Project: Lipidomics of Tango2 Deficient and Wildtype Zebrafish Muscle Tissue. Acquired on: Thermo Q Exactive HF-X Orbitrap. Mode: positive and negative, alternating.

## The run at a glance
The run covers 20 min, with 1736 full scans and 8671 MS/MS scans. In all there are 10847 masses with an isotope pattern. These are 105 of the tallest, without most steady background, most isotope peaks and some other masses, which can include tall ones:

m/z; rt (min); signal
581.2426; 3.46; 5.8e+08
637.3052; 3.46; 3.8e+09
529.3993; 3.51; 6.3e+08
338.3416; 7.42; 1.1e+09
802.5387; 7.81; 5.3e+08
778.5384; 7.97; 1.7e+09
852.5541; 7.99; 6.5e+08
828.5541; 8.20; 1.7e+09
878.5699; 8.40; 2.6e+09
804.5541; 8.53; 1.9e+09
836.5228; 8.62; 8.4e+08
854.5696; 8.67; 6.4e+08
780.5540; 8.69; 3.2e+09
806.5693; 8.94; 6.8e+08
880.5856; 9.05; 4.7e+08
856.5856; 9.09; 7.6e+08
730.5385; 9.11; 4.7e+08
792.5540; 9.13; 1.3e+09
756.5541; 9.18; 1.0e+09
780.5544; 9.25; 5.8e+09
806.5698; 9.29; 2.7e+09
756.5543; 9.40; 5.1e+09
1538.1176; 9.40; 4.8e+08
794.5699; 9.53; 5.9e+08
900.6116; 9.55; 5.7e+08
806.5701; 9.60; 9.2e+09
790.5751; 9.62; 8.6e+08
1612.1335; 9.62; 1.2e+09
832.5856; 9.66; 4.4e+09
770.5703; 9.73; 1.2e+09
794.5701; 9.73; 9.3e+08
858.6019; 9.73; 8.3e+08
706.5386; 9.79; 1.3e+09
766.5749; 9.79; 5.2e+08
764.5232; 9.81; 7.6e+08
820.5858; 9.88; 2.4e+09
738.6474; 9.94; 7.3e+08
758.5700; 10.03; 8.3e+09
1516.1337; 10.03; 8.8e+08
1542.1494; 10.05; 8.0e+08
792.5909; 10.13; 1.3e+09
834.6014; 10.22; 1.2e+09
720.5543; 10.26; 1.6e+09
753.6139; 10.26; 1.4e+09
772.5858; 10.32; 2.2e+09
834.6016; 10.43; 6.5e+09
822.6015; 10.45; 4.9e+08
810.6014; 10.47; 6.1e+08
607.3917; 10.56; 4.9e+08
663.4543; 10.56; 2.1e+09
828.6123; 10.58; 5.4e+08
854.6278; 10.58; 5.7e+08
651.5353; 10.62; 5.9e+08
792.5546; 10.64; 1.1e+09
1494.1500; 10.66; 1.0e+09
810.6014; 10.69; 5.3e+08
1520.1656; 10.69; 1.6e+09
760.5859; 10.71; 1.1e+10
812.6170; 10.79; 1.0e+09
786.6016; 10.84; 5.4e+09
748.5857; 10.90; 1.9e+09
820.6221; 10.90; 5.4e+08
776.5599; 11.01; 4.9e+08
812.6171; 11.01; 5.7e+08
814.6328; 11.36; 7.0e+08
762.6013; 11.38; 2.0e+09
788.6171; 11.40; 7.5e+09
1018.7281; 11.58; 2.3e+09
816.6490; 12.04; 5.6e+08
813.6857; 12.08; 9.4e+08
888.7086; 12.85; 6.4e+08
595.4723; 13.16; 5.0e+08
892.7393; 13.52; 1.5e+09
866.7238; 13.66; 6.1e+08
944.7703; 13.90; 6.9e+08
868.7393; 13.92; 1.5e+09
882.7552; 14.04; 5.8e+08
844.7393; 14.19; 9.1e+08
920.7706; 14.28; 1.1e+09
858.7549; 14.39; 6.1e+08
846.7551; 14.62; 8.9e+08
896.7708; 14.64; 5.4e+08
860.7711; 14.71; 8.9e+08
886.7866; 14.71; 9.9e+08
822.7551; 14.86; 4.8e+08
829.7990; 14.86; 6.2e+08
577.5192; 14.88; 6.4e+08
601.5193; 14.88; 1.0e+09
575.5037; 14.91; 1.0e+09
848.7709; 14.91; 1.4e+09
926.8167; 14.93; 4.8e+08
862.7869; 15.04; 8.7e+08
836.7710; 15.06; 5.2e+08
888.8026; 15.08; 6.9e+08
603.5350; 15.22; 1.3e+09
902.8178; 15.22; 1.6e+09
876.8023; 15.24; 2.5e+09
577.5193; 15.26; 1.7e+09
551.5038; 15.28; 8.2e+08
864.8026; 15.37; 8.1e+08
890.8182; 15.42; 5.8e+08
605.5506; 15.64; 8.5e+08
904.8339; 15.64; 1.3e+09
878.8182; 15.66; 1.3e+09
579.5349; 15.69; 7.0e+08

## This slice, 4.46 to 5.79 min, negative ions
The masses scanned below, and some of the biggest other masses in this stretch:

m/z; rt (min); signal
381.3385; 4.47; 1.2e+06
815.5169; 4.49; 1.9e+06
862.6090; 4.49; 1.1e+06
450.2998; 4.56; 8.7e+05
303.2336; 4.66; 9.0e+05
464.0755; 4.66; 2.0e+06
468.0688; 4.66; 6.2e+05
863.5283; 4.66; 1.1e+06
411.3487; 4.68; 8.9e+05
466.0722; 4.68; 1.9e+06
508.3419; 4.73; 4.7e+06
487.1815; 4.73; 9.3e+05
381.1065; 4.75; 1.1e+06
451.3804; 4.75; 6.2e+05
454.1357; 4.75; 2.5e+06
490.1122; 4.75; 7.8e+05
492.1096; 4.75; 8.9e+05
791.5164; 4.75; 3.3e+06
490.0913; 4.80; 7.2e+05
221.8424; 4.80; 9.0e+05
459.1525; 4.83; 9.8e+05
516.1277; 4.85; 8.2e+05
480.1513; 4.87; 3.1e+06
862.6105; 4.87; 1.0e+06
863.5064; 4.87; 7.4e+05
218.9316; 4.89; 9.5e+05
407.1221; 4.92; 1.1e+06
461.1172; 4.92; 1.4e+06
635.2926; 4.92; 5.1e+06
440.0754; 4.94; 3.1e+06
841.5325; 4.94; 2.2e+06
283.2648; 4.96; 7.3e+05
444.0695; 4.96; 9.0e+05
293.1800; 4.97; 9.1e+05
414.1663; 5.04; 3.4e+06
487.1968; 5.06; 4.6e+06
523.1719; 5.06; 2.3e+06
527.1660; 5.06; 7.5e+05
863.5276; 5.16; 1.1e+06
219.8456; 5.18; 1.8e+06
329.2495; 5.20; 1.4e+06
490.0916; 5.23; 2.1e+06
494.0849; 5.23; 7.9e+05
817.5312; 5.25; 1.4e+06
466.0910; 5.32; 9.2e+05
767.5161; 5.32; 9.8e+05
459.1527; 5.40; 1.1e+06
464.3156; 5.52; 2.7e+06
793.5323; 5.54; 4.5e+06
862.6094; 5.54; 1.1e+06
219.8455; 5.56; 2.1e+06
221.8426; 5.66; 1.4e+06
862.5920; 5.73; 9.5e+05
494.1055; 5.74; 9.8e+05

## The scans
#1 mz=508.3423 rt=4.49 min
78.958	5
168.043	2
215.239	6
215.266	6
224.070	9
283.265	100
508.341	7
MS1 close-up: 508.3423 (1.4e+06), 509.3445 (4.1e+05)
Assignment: Likely formula C25H52NO7P ([M-H]-, ion C25H51NO7P-).
Peaks:
215.239 C14H31O-
224.070 C7H15NO5P-
283.265 C18H35O2-
508.341 C25H51NO7P- (precursor)
Structure candidates for C25H52NO7P [M-H]-, most likely first:
0.47 CCCCCCCCCCCCCCCCCC(=O)OCC(O)COP(=O)(O)OCCN(C)C
0.53 other

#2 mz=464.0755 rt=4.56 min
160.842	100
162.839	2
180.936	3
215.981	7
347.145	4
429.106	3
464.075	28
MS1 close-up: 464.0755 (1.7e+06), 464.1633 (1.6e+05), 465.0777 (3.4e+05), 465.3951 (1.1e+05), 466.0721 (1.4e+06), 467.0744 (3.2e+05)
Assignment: Reads as inorganic or metal-containing ion.

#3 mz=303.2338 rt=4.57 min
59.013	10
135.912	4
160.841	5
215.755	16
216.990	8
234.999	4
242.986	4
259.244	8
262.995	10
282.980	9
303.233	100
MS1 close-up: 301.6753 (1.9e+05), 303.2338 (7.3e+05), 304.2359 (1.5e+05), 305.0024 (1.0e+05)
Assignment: Best ion formula, uncertain: C20H31O2-.

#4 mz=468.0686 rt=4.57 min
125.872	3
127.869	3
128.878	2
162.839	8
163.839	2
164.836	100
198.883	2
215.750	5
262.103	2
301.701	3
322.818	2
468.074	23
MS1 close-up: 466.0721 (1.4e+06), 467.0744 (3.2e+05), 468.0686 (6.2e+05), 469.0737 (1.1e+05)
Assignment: Reads as inorganic or metal-containing ion.

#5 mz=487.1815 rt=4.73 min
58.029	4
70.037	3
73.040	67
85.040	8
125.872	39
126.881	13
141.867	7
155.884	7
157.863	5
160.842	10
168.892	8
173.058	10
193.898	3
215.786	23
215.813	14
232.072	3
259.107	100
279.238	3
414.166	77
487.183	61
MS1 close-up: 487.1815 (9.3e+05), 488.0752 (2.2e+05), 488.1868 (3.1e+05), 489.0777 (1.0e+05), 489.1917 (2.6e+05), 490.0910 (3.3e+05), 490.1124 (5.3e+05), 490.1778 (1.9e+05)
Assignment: Unassigned.

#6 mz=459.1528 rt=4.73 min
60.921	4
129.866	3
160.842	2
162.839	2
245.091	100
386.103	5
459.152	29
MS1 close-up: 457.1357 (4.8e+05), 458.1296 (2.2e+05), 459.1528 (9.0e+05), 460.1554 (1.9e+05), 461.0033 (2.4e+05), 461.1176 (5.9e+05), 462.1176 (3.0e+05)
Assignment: Ranked ion formulas (unconfirmed): C21H23N4O8- 0.41.

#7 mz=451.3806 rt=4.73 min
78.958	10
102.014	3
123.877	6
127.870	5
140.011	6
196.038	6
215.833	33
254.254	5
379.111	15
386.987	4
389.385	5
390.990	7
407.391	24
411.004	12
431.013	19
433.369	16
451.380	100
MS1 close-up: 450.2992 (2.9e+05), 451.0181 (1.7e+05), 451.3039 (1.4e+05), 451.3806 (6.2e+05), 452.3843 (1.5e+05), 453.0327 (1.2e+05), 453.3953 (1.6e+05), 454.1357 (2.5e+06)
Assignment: Best ion formula, uncertain: C28H51O4-. A better scan would help confirm this.

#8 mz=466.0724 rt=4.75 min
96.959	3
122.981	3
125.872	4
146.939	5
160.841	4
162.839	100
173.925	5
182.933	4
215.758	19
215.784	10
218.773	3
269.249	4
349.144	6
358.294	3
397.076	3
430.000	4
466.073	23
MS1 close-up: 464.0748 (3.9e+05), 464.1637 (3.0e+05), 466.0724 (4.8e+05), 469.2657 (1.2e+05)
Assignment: Reads as inorganic or metal-containing ion.

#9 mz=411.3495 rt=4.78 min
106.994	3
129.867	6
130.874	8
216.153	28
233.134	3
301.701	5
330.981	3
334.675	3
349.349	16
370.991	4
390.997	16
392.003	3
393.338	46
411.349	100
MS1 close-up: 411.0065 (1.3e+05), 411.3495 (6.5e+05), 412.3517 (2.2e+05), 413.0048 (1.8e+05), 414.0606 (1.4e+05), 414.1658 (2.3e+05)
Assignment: Likely formula C25H48O4 ([M-H]-, ion C25H47O4-). Class: Fatty Acyls.
Peaks:
216.153 C15H20O-•
349.349 C24H45O- loss of CH2O3
393.338 C25H45O3- loss of H2O
411.349 C25H47O4- (precursor)

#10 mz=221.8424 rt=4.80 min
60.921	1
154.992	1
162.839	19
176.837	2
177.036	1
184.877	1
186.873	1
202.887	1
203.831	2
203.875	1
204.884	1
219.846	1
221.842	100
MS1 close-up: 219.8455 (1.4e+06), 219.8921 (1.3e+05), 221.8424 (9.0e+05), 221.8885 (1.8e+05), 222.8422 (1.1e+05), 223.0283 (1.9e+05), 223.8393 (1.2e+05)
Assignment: Reads as inorganic or metal-containing ion.

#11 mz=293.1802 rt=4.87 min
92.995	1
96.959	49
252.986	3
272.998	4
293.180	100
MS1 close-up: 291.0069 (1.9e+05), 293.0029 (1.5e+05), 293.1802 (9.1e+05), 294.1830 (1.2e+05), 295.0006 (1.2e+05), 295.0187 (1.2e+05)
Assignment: Likely formula C14H30O4S ([M-H]-, ion C14H29O4S-).

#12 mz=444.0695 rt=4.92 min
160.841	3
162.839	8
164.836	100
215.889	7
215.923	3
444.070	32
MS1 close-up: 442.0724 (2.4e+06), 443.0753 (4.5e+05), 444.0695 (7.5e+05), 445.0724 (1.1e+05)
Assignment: Reads as inorganic or metal-containing ion.

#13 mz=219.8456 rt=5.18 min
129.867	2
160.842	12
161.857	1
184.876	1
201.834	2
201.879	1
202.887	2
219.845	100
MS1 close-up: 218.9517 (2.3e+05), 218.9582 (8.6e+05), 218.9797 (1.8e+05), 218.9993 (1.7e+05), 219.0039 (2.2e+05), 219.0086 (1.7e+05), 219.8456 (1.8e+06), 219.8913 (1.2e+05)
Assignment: Reads as inorganic or metal-containing ion.

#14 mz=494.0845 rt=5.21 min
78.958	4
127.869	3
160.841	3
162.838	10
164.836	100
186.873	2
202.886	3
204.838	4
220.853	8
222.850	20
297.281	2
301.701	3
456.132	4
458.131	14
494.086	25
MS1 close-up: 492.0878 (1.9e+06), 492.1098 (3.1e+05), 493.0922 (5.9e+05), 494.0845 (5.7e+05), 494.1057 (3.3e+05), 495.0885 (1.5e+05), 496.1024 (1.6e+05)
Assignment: Reads as inorganic or metal-containing ion.

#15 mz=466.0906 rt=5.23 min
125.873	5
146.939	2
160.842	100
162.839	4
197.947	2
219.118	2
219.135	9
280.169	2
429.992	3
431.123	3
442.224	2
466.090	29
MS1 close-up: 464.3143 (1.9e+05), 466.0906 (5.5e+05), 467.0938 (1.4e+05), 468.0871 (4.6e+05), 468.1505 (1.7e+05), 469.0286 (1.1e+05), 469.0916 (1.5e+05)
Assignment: Reads as inorganic or metal-containing ion.

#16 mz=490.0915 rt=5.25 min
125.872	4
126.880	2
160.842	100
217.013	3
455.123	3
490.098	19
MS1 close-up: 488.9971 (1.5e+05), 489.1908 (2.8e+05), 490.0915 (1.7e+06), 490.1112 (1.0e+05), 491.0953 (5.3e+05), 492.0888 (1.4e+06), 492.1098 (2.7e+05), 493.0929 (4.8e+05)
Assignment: Reads as inorganic or metal-containing ion.

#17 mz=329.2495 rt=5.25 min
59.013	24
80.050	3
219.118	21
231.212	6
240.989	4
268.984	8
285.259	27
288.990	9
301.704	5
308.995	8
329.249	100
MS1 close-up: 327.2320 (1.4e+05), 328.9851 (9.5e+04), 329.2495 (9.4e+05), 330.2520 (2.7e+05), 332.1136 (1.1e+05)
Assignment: A weak lead: FA 22:5, C22H34O2, [M-H]-.

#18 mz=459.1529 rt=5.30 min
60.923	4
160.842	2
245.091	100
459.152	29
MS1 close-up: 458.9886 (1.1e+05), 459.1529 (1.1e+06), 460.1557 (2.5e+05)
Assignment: Ranked ion formulas (unconfirmed): C21H23N4O8- 0.30.

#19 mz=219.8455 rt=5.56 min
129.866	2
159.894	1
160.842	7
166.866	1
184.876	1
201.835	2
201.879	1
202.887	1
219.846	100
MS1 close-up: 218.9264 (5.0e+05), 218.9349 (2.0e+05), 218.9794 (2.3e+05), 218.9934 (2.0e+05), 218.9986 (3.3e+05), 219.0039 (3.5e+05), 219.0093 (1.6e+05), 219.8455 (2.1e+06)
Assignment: Reads as inorganic or metal-containing ion.

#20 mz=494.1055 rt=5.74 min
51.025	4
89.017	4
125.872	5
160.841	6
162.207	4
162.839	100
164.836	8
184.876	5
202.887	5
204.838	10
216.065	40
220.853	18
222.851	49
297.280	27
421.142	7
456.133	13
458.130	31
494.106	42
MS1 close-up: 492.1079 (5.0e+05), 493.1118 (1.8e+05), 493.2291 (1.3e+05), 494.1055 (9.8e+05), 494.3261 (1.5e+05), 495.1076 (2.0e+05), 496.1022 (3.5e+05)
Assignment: Reads as inorganic or metal-containing ion.

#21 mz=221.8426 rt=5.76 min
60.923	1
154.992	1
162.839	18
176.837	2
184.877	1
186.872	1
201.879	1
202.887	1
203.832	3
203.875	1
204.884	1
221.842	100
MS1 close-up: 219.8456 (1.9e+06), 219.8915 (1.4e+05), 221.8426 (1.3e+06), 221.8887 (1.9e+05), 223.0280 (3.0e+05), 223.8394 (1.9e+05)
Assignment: Reads as inorganic or metal-containing ion.

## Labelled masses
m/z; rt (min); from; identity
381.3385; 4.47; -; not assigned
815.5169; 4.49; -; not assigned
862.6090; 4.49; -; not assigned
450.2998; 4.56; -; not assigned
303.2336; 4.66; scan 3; tentatively C20H31O2-
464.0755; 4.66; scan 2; probably an inorganic or metal-containing ion
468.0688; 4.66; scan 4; probably an inorganic or metal-containing ion
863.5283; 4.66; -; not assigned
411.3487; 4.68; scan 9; probably C25H48O4 [M-H]-
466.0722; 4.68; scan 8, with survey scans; probably an isotope peak of 464.0755
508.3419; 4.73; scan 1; probably C25H52NO7P [M-H]-
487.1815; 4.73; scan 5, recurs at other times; not assigned (perhaps background, or a peak's tail)
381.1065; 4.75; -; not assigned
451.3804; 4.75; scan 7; tentatively C28H51O4-
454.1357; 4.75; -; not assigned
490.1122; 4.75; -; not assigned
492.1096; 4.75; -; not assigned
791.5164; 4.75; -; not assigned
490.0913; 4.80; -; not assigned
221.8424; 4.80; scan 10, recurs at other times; probably an inorganic or metal-containing ion (perhaps background, or a peak's tail)
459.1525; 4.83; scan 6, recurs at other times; not assigned (perhaps background, or a peak's tail)
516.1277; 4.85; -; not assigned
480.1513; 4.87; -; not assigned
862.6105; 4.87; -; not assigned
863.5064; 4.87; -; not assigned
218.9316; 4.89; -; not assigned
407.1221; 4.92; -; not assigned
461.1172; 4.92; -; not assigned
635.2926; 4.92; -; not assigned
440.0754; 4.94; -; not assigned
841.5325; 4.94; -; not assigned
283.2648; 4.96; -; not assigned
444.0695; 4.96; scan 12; probably an inorganic or metal-containing ion
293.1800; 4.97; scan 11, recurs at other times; probably C14H30O4S [M-H]- (perhaps background, or a peak's tail)
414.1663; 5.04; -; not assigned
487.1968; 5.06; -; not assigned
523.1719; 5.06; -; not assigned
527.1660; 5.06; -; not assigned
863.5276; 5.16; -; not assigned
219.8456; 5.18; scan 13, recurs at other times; probably an inorganic or metal-containing ion (perhaps background, or a peak's tail)
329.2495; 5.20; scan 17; tentatively FA 22:5, C22H34O2 [M-H]-
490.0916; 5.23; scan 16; probably an inorganic or metal-containing ion
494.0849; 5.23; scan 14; probably an inorganic or metal-containing ion
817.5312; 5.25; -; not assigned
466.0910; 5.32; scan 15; probably an inorganic or metal-containing ion
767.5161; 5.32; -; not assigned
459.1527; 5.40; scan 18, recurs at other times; not assigned (perhaps background, or a peak's tail)
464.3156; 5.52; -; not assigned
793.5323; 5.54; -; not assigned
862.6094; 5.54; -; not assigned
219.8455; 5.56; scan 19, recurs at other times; probably an inorganic or metal-containing ion (perhaps background, or a peak's tail)
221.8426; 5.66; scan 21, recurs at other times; probably an inorganic or metal-containing ion (perhaps background, or a peak's tail)
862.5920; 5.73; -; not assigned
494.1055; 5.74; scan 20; probably an inorganic or metal-containing ion